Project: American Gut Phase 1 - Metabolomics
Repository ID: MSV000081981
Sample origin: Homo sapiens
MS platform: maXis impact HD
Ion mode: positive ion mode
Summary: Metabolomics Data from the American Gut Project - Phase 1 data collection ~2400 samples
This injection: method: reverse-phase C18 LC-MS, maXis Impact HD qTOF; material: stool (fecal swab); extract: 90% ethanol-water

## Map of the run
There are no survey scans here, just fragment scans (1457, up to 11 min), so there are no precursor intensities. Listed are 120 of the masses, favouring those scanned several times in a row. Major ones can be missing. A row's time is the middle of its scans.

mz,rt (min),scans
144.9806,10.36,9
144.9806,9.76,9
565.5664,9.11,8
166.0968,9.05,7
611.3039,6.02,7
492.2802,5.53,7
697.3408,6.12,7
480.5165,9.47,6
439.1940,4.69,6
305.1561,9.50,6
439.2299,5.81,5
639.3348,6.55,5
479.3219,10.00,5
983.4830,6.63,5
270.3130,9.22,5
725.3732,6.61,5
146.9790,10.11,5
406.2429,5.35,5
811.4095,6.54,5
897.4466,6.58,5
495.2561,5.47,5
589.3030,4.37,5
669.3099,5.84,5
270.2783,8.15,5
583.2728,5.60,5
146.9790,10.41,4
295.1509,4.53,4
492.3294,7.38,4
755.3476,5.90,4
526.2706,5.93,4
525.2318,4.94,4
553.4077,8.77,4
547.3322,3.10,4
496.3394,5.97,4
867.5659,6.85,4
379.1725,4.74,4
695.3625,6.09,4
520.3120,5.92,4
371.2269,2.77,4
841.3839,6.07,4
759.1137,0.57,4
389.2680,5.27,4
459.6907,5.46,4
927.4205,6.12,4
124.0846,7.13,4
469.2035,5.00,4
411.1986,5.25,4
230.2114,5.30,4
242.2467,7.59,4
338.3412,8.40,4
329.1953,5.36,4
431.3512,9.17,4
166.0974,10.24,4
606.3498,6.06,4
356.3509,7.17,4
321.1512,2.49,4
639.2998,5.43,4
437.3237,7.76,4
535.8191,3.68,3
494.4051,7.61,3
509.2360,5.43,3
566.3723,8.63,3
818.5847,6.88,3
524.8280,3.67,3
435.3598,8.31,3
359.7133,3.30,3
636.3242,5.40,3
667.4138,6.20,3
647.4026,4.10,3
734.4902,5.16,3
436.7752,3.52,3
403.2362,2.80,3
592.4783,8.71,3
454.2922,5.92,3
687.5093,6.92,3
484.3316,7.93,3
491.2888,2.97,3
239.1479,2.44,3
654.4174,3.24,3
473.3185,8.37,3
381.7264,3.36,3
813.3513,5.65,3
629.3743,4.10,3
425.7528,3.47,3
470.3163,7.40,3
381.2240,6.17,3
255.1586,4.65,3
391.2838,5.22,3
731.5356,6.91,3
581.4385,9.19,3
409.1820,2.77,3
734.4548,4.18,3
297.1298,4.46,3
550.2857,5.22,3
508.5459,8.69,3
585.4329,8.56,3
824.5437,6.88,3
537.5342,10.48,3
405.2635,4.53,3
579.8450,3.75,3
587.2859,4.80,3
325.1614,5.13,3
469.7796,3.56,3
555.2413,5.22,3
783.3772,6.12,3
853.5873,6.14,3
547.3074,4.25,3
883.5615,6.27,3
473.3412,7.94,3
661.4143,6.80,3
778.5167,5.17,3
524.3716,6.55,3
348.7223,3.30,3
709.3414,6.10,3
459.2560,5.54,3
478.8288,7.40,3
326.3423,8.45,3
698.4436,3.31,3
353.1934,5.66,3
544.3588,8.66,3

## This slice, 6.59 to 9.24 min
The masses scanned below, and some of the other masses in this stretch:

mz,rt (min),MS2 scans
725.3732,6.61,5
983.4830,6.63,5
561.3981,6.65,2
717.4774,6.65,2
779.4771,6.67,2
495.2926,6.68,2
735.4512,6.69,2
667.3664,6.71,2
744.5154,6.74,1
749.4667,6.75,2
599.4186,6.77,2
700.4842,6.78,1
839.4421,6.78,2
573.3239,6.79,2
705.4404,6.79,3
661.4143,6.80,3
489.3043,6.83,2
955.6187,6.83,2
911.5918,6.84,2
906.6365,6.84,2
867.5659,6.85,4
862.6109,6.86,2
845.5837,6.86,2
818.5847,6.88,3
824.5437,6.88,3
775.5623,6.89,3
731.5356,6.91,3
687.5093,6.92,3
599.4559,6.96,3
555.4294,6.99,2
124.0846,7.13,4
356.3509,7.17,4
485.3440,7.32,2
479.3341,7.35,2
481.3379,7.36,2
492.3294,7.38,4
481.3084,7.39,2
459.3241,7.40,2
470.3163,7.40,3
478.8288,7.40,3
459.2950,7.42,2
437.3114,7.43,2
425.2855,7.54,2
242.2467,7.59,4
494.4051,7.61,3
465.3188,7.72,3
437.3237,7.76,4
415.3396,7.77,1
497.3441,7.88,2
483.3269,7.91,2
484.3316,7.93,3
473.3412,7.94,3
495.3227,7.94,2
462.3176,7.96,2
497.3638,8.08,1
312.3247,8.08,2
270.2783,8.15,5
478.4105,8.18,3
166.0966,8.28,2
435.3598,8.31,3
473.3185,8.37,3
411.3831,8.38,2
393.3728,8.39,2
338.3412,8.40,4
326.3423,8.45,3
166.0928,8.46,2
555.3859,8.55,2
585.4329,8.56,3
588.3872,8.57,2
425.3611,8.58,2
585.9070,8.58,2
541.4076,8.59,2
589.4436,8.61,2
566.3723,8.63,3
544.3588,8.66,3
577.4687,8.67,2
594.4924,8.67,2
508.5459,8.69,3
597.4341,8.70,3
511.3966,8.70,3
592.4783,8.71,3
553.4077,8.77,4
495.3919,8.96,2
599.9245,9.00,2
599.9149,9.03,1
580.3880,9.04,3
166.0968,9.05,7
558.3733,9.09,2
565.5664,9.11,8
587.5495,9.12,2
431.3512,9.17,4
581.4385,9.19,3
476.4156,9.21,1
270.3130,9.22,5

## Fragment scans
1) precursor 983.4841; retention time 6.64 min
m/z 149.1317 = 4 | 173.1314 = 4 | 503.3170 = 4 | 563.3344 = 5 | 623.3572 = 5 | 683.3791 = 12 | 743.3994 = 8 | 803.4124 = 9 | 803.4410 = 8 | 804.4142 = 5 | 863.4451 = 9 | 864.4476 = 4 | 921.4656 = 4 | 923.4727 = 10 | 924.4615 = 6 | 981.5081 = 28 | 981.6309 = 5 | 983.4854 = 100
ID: Best ion formula, uncertain: C47H76NaO20+. A better scan would help confirm this.
Fragment ions:
  m/z 149.1317 C11H17+
  m/z 173.1314 C13H17+
  m/z 563.3344 C33H48NaO6+
  m/z 803.4124 C41H64NaO14+
  m/z 863.4451 C45H67O16+
  m/z 924.4615 C45H73NaO18+•
  m/z 983.4854 precursor

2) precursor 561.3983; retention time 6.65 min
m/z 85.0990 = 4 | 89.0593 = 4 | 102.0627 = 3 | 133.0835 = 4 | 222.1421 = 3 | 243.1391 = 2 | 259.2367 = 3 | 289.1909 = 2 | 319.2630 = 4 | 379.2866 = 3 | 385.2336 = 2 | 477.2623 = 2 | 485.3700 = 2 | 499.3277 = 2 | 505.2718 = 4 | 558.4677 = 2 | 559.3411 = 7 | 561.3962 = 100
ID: Best ion formula, uncertain: C28H58NaO9+. A better scan would help confirm this.

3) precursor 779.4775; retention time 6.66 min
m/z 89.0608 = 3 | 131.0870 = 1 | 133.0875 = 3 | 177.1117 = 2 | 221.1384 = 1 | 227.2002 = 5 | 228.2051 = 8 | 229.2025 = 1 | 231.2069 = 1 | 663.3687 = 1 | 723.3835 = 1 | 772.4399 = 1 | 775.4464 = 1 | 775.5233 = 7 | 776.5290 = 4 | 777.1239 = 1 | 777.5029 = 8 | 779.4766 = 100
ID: No formula scored well. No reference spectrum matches.

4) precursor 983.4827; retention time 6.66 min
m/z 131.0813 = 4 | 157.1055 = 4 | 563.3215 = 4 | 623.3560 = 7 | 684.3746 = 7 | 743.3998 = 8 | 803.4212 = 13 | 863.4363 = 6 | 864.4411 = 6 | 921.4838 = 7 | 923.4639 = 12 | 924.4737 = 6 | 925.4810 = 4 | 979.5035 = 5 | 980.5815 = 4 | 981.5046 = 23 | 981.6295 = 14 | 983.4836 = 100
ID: Best ion formula, uncertain: C47H76NaO20+.
Fragment ions:
  m/z 563.3215 C31H47O9+
  m/z 623.3560 C35H52NaO8+
  m/z 864.4411 C43H69NaO16+•
  m/z 921.4838 C46H74NaO17+ (CH2O3 lost)
  m/z 924.4737 C47H72O18+•
  m/z 925.4810 C47H73O18+
  m/z 983.4836 precursor

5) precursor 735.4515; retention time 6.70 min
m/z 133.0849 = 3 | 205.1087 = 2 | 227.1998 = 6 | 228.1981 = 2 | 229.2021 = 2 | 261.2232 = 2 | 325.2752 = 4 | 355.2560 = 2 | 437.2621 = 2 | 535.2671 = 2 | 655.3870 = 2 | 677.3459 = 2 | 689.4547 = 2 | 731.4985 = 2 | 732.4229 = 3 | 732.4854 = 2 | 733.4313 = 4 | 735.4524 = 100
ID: Best ion formula, uncertain: C35H68NaO14+. This ion alone may not settle the call.

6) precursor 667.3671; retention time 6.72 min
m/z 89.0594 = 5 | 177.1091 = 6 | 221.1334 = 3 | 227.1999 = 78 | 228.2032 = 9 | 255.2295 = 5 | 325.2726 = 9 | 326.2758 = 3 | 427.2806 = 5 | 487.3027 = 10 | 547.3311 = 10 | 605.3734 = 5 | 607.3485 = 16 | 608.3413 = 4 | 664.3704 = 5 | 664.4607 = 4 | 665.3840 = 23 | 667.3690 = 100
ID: Mass differences fit C6H12O6 to 487.3027. By mass alone: 89.0594 C4H9O2+. No formula scored well. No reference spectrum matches.

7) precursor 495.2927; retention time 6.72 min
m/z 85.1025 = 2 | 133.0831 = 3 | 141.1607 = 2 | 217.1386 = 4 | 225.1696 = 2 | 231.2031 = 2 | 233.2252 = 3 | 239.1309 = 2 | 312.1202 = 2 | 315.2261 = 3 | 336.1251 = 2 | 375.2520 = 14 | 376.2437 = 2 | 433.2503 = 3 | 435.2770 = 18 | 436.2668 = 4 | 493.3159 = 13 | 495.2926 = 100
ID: Best ion formula, uncertain: C25H44NaO8+. A better scan would help confirm this.

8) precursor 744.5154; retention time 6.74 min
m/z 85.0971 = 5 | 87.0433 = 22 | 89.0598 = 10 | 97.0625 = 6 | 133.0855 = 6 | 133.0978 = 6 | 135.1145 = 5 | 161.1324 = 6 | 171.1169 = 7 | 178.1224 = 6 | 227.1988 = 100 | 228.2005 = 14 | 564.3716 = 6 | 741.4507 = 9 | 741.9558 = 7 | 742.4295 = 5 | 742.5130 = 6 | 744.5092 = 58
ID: Tentatively CCCCCCCCCCCC(=O)OCCOCCOCCOCCOCCOCCOCCOCCOCCOCCOCCOC(C)=O or a related isomer (C36H70O14, [M+NH4]+). A better scan would help confirm this.
Fragment ions:
  m/z 87.0433 C4H7O2+
  m/z 89.0598 C4H9O2+
  m/z 133.0855 C6H13O3+
  m/z 161.1324 C12H17+
  m/z 171.1169 C13H15+
  m/z 178.1224 C11H16NO+
  m/z 227.1988 C14H27O2+
  m/z 744.5092 precursor

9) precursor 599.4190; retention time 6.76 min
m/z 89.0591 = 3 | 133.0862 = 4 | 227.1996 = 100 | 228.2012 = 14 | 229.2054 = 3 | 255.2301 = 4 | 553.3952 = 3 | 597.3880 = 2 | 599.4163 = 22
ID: Best ion formula, uncertain: C33H59O9+. A better scan would help confirm this.
Possible structures for C33H60O10 [M+H-H2O]+ (probability):
  Nonoxynol-9, CCCCCCCCCc1ccc(OCCOCCOCCOCCOCCOCCOCCOCCOCCO)cc1 (0.14)
  not listed (0.86)
Fragment ions:
  m/z 227.1996 C14H27O2+
  m/z 599.4163 precursor

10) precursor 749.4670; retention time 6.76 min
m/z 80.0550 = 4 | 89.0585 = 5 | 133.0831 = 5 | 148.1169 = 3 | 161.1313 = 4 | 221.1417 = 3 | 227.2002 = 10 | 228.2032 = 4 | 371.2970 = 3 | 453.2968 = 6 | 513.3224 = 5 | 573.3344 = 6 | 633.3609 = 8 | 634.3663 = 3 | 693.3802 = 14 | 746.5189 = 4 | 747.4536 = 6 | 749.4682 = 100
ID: Elutes with scan 8, and together they fit one molecule, C36H70O14, as [M+NH4]+ there and [M+Na]+ here. The ion is then C36H70NaO14+.

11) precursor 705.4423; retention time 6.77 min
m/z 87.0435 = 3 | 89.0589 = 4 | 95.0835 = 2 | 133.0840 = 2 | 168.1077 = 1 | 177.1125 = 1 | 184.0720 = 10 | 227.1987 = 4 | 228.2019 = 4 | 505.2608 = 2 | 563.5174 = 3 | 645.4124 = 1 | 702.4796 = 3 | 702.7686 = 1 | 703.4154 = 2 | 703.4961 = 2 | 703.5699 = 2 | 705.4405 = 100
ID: By mass alone: 89.0589 C4H9O2+, 87.0435 C4H7O2+. Often a marker: 89.0589 (polyethylene glycol unit); isomers are possible. No formula scored well. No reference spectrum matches.

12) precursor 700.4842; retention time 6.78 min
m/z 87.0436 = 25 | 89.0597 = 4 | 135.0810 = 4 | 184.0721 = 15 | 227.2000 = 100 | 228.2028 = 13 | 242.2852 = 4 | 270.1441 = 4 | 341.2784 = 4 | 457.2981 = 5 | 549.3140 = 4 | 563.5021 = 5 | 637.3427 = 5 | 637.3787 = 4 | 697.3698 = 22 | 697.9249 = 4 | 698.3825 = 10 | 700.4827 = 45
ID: [M+NH4]+ of C34H66O13; probably CCCCCCCCCCCC(=O)OCCOCCOCCOCCOCCOCCOCCOCCOCCOCCOC(C)=O or a near isomer.
Fragment ions:
  m/z 87.0436 C4H7O2+
  m/z 227.2000 C14H27O2+
  m/z 242.2852 C16H36N+
  m/z 457.2981 C21H45O10+
  m/z 700.4827 precursor

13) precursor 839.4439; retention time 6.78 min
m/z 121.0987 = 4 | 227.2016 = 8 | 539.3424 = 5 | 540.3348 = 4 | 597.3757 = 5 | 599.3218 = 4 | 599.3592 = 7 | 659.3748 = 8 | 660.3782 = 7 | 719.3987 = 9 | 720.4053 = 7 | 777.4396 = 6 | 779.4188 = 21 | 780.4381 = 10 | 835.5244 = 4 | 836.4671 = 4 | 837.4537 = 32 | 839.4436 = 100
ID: Best ion formula, uncertain: C41H68NaO16+. A better scan would help confirm this.
Fragment ions:
  m/z 539.3424 C26H51O11+
  m/z 597.3757 C34H54NaO7+
  m/z 599.3218 C25H52NaO14+
  m/z 599.3592 C28H55O13+
  m/z 659.3748 C35H56NaO10+
  m/z 777.4396 C40H66NaO13+ (CH2O3 lost)
  m/z 839.4436 precursor

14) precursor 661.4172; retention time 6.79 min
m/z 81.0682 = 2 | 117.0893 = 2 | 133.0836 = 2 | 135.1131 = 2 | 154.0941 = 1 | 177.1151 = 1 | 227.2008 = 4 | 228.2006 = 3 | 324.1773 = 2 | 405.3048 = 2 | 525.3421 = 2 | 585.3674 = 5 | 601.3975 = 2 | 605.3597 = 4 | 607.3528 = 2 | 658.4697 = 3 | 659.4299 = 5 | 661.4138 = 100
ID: Best ion formula, uncertain: C34H61O12+. A better scan would help confirm this.

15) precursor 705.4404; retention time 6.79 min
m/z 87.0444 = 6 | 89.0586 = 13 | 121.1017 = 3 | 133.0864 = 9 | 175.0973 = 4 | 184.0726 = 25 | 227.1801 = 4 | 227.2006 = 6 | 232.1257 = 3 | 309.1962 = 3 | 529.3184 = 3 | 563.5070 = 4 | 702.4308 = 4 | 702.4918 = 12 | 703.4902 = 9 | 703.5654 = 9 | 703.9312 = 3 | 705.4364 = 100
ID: Elutes with scan 12, and together they fit one molecule, C34H66O13, as [M+NH4]+ there and [M+Na]+ here. Without that clue: By mass alone: 133.0864 C6H13O3+, 121.1017 C9H13+, 89.0586 C4H9O2+, 87.0444 C4H7O2+. Often a marker: 133.0864 (polyethylene glycol unit), 89.0586 (polyethylene glycol unit); isomers are possible. No formula scored well. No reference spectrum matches.

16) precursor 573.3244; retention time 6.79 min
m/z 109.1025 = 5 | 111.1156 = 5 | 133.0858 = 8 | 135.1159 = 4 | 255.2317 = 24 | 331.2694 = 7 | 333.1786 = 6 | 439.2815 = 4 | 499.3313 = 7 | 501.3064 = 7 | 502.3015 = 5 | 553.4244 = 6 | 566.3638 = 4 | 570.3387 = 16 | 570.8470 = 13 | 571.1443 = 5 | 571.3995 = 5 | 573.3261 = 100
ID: By mass alone: 135.1159 C10H15+, 111.1156 C8H15+. No formula scored well. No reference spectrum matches.

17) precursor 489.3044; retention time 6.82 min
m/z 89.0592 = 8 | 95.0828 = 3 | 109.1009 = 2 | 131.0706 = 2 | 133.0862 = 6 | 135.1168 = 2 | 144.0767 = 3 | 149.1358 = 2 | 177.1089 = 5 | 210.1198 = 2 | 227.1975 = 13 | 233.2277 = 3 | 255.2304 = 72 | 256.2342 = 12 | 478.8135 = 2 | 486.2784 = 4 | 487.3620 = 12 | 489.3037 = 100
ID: Best ion formula, uncertain: C25H45O9+. This spectrum alone may not be enough to confirm it.
Fragment ions:
  m/z 89.0592 C4H9O2+
  m/z 133.0862 C6H13O3+
  m/z 255.2304 C16H31O2+
  m/z 489.3037 precursor

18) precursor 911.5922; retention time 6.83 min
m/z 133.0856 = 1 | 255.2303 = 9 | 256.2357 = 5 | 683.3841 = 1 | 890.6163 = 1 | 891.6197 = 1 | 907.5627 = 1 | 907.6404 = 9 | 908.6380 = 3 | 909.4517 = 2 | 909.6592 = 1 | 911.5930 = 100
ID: Best ion formula, uncertain: C44H88NaO17+.

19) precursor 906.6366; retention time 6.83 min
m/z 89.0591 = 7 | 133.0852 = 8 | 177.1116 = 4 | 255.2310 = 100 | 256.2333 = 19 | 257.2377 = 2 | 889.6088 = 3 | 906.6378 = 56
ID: [M+NH4]+ of C44H88O17; probably CCCCCCCCCCCCCC(=O)OCCOCCOCCOCCOCCOCCOCCOCCOCCOCCOCCOCCOCCOCCOCCO or a near isomer. Class: Fatty Acyls.
Fragment ions:
  m/z 89.0591 C4H9O2+
  m/z 133.0852 C6H13O3+
  m/z 255.2310 C16H31O2+
  m/z 906.6378 precursor

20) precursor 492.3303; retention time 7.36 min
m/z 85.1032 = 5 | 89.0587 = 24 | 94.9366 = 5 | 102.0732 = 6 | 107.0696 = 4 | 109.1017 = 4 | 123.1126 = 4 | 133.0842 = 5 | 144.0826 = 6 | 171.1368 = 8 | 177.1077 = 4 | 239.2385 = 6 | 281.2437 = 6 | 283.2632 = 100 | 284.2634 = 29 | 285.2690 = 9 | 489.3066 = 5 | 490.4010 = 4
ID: Best ion formula, uncertain: C28H46NO6+. A better scan would help confirm this.
Fragment ions:
  m/z 107.0696 C4H11O3+
  m/z 109.1017 C8H13+
  m/z 171.1368 C10H19O2+
  m/z 283.2632 C18H35O2+

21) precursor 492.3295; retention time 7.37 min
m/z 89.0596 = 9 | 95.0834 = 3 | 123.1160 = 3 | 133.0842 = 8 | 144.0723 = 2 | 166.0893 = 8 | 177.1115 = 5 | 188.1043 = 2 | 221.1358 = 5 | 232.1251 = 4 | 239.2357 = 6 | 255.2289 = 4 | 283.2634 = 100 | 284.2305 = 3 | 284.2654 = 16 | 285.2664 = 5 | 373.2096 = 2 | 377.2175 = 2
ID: Best ion formula, uncertain: C28H46NO6+. A better scan would help confirm this.
Fragment ions:
  m/z 239.2357 C16H31O+
  m/z 283.2634 C18H35O2+

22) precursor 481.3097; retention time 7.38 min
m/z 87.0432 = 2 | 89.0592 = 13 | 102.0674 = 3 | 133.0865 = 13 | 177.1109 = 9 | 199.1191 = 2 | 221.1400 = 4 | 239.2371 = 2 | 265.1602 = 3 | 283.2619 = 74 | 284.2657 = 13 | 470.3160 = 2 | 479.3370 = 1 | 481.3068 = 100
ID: By mass alone: 133.0865 C6H13O3+, 89.0592 C4H9O2+. Often a marker: 133.0865 (polyethylene glycol unit), 89.0592 (polyethylene glycol unit); isomers are possible. No formula scored well. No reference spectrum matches.

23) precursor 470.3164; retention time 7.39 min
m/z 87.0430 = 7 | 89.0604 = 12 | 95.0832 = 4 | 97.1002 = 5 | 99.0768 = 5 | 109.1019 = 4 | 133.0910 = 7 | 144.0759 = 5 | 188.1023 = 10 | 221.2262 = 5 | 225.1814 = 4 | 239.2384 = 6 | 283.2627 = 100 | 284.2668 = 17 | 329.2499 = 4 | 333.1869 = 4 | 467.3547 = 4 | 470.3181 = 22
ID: By mass alone: 144.0759 C5H10N3O2+, 97.1002 C7H13+, 89.0604 C4H9O2+, 87.0430 C4H7O2+. No formula scored well. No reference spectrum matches.

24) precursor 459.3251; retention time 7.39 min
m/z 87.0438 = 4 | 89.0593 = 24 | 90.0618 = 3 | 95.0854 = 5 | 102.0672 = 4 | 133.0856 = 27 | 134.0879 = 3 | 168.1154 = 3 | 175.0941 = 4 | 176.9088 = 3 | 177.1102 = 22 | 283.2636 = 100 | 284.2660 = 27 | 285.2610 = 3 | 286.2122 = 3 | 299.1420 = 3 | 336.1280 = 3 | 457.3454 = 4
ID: Best ion formula, uncertain: C30H44NaO2+. This ion alone may not settle the call.
Fragment ions:
  m/z 87.0438 C4H7O2+
  m/z 95.0854 C7H11+
  m/z 283.2636 C18H35O2+

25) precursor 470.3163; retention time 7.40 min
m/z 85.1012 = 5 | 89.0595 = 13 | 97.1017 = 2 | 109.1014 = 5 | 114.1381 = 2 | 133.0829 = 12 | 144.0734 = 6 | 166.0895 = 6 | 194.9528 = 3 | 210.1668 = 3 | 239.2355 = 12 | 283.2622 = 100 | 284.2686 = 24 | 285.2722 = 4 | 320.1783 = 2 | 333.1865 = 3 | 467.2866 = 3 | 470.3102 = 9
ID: By mass alone: 109.1014 C8H13+, 89.0595 C4H9O2+. No formula scored well. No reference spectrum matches.

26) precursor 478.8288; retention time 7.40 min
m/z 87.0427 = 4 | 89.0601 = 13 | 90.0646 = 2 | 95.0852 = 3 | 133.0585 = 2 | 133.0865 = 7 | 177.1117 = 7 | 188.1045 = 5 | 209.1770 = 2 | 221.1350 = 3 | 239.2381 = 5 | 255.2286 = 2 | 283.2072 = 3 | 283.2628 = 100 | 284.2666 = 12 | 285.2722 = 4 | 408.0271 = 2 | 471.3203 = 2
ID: By mass alone: 133.0865 C6H13O3+, 89.0601 C4H9O2+. No formula scored well. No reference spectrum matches.

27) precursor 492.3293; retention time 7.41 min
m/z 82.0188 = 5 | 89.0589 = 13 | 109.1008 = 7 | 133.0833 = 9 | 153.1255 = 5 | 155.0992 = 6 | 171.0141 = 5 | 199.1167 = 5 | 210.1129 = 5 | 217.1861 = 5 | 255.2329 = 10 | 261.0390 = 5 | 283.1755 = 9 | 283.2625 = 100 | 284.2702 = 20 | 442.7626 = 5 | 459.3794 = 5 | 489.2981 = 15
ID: Best ion formula, uncertain: C28H46NO6+. A better scan would help confirm this.
Fragment ions:
  m/z 109.1008 C8H13+
  m/z 210.1129 C11H16NO3+
  m/z 255.2329 C16H31O2+
  m/z 283.2625 C18H35O2+

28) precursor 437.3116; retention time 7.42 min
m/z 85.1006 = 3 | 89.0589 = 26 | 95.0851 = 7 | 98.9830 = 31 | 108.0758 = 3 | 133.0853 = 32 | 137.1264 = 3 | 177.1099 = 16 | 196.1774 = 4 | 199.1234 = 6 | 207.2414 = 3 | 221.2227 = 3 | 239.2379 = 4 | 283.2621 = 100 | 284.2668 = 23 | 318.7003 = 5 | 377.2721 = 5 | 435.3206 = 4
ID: Best ion formula, uncertain: C22H45O8+. A better scan would help confirm this.
Fragment ions:
  m/z 89.0589 C4H9O2+
  m/z 95.0851 C7H11+
  m/z 133.0853 C6H13O3+
  m/z 239.2379 C16H31O+
  m/z 283.2621 C18H35O2+

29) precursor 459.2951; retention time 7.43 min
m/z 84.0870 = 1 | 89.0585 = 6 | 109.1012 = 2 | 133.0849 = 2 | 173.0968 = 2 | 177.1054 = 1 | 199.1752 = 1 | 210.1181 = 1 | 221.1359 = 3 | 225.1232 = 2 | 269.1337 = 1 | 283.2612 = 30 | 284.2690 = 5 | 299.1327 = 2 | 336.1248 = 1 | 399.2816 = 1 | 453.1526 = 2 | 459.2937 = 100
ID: Mass differences fit C6H8O6 to 283.2612. By mass alone: 109.1012 C8H13+. No formula scored well. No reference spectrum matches.

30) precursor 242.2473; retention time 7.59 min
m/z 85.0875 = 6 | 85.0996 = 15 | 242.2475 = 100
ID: The ion is C15H32NO+. A better scan would help confirm this.

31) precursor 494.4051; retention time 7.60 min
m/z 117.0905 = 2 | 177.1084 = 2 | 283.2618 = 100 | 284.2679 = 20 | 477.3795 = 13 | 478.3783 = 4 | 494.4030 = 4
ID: The ion is C26H56NO7+. Some main peaks are unassigned, so the spectrum may be mixed.

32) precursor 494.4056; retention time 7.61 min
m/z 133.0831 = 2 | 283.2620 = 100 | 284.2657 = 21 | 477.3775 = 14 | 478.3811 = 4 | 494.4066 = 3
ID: The ion is C26H56NO7+. Some main peaks are unassigned, so the spectrum may be mixed.

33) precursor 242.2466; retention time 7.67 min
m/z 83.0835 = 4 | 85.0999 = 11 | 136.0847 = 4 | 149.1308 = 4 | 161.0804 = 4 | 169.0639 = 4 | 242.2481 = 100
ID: Best ion formula, uncertain: C15H32NO+. A better scan would help confirm this.

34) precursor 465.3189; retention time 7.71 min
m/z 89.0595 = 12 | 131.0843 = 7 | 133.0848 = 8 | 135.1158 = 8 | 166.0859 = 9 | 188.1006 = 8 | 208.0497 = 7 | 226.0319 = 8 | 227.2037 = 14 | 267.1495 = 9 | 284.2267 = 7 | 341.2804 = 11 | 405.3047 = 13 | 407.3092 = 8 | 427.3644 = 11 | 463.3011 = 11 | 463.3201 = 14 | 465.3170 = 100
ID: Best ion formula, uncertain: C27H45O6+. A better scan would help confirm this.

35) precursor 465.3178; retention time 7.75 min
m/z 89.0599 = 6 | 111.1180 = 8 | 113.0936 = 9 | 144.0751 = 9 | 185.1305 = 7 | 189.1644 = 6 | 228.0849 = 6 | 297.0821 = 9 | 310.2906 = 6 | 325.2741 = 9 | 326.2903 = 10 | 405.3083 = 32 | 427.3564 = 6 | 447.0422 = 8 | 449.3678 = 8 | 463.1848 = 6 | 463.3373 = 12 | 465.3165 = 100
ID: Best ion formula, uncertain: C25H46NaO6+. A better scan would help confirm this.

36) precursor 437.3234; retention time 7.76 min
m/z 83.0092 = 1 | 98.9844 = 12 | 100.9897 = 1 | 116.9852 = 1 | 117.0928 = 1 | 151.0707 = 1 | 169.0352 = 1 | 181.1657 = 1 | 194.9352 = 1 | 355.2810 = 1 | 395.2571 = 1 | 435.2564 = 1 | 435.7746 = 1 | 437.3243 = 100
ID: Best ion formula, uncertain: C24H46NaO5+. This ion alone may not settle the call.
Fragment ions:
  m/z 83.0092 C2H4NaO2+
  m/z 355.2810 C19H40NaO4+ (C5H6O lost)
  m/z 437.3243 precursor

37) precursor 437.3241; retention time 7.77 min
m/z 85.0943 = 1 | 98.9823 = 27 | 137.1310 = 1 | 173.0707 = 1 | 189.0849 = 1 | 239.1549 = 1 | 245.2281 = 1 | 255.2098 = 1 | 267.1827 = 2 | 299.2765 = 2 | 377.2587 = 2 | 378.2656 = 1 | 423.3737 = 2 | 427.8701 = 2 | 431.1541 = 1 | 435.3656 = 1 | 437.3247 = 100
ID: Best ion formula, uncertain: C24H46NaO5+. This ion alone may not settle the call.

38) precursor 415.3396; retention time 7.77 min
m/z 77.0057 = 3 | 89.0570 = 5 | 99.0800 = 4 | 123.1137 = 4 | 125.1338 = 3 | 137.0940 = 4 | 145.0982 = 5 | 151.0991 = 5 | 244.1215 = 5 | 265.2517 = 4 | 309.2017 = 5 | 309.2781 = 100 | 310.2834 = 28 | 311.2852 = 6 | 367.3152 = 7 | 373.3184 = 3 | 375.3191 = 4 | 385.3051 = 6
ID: Tentatively 2-[2-(2-hydroxyethoxy)ethoxy]ethyl (Z)-octadec-9-enoate, CCCCCCCCC=CCCCCCCCC(=O)OCCOCCOCCO or a related isomer (C24H46O5, [M+H]+). Class: Fatty Acyls. A better scan would help confirm this.
Fragment ions:
  m/z 265.2517 C18H33O+
  m/z 309.2781 C20H37O2+

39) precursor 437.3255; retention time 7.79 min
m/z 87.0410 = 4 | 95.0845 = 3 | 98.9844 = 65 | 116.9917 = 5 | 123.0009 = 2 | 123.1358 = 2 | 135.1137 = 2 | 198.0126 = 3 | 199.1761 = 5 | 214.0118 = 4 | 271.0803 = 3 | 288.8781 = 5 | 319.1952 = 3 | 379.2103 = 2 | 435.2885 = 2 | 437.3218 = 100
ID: Appears at about the same time as scan 38, and the two masses fit one molecule, C24H46O5, as [M+H]+ there and [M+Na]+ here. That would make the ion C24H46NaO5+.
Fragment ions:
  m/z 95.0845 C7H11+
  m/z 437.3218 precursor

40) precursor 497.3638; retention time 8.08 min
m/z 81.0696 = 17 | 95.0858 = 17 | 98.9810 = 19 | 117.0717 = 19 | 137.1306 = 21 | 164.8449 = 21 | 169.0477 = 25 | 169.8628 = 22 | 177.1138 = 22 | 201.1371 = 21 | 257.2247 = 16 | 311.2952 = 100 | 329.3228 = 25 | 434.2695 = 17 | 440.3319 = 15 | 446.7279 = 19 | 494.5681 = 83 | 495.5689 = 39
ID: Best ion formula, uncertain: C32H49O4+. A better scan would help confirm this.

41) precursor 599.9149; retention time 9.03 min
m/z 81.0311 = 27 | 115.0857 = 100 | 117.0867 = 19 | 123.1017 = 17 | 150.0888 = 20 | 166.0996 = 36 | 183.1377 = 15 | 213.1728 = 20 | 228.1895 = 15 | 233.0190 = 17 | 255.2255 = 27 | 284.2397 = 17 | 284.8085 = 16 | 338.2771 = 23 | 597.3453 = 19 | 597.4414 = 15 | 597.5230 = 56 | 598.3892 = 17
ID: By mass alone: 115.0857 C5H11N2O+. No formula scored well. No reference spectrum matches.

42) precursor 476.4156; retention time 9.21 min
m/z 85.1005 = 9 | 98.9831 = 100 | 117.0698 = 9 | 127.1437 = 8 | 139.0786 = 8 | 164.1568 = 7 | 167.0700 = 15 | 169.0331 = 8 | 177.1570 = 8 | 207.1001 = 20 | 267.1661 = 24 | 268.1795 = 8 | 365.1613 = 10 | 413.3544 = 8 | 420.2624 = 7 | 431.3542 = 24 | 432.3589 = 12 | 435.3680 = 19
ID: By mass alone: 117.0698 C9H9+, 85.1005 C6H13+. No formula scored well. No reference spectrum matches.

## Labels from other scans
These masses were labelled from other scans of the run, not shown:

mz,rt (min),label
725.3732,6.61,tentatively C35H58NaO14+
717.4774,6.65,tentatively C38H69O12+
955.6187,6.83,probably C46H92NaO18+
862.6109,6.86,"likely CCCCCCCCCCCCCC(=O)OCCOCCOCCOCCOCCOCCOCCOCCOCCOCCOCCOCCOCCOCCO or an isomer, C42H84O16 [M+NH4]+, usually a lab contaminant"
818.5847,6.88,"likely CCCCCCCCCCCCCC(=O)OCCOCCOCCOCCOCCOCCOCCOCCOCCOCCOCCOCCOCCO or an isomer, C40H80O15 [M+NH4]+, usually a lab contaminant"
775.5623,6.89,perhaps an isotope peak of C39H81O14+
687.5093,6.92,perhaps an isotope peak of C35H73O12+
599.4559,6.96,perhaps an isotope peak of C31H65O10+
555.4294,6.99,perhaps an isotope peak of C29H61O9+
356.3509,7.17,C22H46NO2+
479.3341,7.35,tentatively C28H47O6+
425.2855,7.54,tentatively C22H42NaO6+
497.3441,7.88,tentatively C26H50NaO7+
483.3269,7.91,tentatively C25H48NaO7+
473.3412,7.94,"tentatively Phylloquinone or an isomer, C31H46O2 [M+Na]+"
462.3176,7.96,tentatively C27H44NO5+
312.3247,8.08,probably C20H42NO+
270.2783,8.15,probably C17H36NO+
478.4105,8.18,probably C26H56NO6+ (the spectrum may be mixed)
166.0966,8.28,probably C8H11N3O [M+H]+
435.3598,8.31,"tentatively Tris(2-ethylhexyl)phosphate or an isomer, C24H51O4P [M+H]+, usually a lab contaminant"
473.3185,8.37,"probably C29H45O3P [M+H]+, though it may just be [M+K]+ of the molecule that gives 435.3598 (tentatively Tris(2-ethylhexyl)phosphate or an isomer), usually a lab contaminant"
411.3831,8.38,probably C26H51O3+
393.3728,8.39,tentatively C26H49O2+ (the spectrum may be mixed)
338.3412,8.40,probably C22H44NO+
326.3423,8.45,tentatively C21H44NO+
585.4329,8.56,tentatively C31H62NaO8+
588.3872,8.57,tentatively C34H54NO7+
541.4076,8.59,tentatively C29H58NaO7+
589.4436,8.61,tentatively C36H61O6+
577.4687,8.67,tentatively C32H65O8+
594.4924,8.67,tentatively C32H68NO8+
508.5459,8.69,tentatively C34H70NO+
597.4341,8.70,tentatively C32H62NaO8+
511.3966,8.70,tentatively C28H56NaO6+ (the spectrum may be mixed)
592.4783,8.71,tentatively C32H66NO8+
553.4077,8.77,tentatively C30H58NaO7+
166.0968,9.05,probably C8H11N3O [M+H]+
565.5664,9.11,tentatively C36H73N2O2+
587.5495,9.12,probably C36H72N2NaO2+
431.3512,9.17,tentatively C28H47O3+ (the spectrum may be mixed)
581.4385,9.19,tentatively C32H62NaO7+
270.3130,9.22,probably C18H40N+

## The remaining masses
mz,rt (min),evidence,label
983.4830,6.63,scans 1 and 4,tentatively C47H76NaO20+
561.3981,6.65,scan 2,tentatively C28H58NaO9+
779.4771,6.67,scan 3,not assigned
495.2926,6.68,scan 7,tentatively C25H44NaO8+
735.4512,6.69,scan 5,tentatively C35H68NaO14+
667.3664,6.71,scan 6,not assigned
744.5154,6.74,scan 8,"tentatively CCCCCCCCCCCC(=O)OCCOCCOCCOCCOCCOCCOCCOCCOCCOCCOCCOC(C)=O or an isomer, C36H70O14 [M+NH4]+, usually a lab contaminant"
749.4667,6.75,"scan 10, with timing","probably [M+Na]+ of the molecule that gives 744.5154 (C36H70O14), usually a lab contaminant"
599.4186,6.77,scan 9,tentatively C33H59O9+
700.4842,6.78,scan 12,"likely CCCCCCCCCCCC(=O)OCCOCCOCCOCCOCCOCCOCCOCCOCCOCCOC(C)=O or an isomer, C34H66O13 [M+NH4]+, usually a lab contaminant"
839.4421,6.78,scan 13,tentatively C41H68NaO16+
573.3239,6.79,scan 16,not assigned
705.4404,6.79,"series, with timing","probably [M+Na]+ of the molecule that gives 700.4842 (C34H66O13), usually a lab contaminant"
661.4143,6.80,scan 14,"tentatively C34H61O12+, in a PEG-type series, so probably a contaminant"
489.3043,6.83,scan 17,tentatively C25H45O9+
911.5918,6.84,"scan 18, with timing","probably [M+Na]+ of the molecule that gives 906.6365 (C44H88O17), usually a lab contaminant"
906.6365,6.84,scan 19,"likely CCCCCCCCCCCCCC(=O)OCCOCCOCCOCCOCCOCCOCCOCCOCCOCCOCCOCCOCCOCCOCCO or an isomer, C44H88O17 [M+NH4]+, usually a lab contaminant"
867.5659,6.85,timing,"probably [M+Na]+ of the molecule that gives 862.6109 (C42H84O16), usually a lab contaminant"
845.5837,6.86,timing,"probably [M+H]+ of the molecule that gives 862.6109 (C42H84O16), usually a lab contaminant"
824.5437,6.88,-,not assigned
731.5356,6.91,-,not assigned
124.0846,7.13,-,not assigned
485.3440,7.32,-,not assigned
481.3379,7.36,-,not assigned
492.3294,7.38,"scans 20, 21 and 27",tentatively C28H46NO6+
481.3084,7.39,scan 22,not assigned
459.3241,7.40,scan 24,tentatively C30H44NaO2+
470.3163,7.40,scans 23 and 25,not assigned
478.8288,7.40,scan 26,not assigned
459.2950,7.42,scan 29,not assigned
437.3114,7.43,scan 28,tentatively C22H45O8+
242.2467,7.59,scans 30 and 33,probably C15H32NO+
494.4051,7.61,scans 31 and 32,probably C26H56NO7+ (the spectrum may be mixed)
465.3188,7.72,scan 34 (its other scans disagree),tentatively C27H45O6+
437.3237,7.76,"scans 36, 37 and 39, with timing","probably [M+Na]+ of the molecule that gives 415.3396 (C24H46O5), usually a lab contaminant"
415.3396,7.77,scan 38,"tentatively 2-[2-(2-hydroxyethoxy)ethoxy]ethyl (Z)-octadec-9-enoate or an isomer, C24H46O5 [M+H]+, usually a lab contaminant"
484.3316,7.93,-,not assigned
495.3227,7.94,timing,probably [M+2Na-H]+ of the molecule that gives 473.3412 (tentatively Phylloquinone or an isomer)
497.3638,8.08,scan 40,tentatively C32H49O4+
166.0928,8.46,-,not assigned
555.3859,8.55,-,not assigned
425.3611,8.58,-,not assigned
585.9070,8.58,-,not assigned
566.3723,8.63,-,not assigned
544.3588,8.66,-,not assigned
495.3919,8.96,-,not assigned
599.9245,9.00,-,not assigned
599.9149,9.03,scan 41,not assigned
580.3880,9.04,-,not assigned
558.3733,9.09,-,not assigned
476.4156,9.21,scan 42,not assigned

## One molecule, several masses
- At 6.74 min, 2 masses probably come from one molecule, tentatively CCCCCCCCCCCC(=O)OCCOCCOCCOCCOCCOCCOCCOCCOCCOCCOCCOC(C)=O or an isomer (C36H70O14), usually a lab contaminant: 744.5154 [M+NH4]+ and 749.4667 [M+Na]+.
- At 6.78 min, 2 masses probably come from one molecule, likely CCCCCCCCCCCC(=O)OCCOCCOCCOCCOCCOCCOCCOCCOCCOCCOC(C)=O or an isomer (C34H66O13), usually a lab contaminant: 700.4842 [M+NH4]+ and 705.4404 [M+Na]+.
- At 6.84 min, 2 masses probably come from one molecule, likely CCCCCCCCCCCCCC(=O)OCCOCCOCCOCCOCCOCCOCCOCCOCCOCCOCCOCCOCCOCCOCCO or an isomer (C44H88O17), usually a lab contaminant: 906.6365 [M+NH4]+ and 911.5918 [M+Na]+.
- At 6.86 min, 3 masses probably come from one molecule, likely CCCCCCCCCCCCCC(=O)OCCOCCOCCOCCOCCOCCOCCOCCOCCOCCOCCOCCOCCOCCO or an isomer (C42H84O16), usually a lab contaminant: 862.6109 [M+NH4]+, 845.5837 [M+H]+ and 867.5659 [M+Na]+.
- At 7.77 min, 2 masses probably come from one molecule, tentatively 2-[2-(2-hydroxyethoxy)ethoxy]ethyl (Z)-octadec-9-enoate or an isomer (C24H46O5), usually a lab contaminant: 415.3396 [M+H]+ and 437.3237 [M+Na]+.
- At 7.94 min, 2 masses probably come from one molecule, tentatively Phylloquinone or an isomer (C31H46O2): 473.3412 [M+Na]+ and 495.3227 [M+2Na-H]+.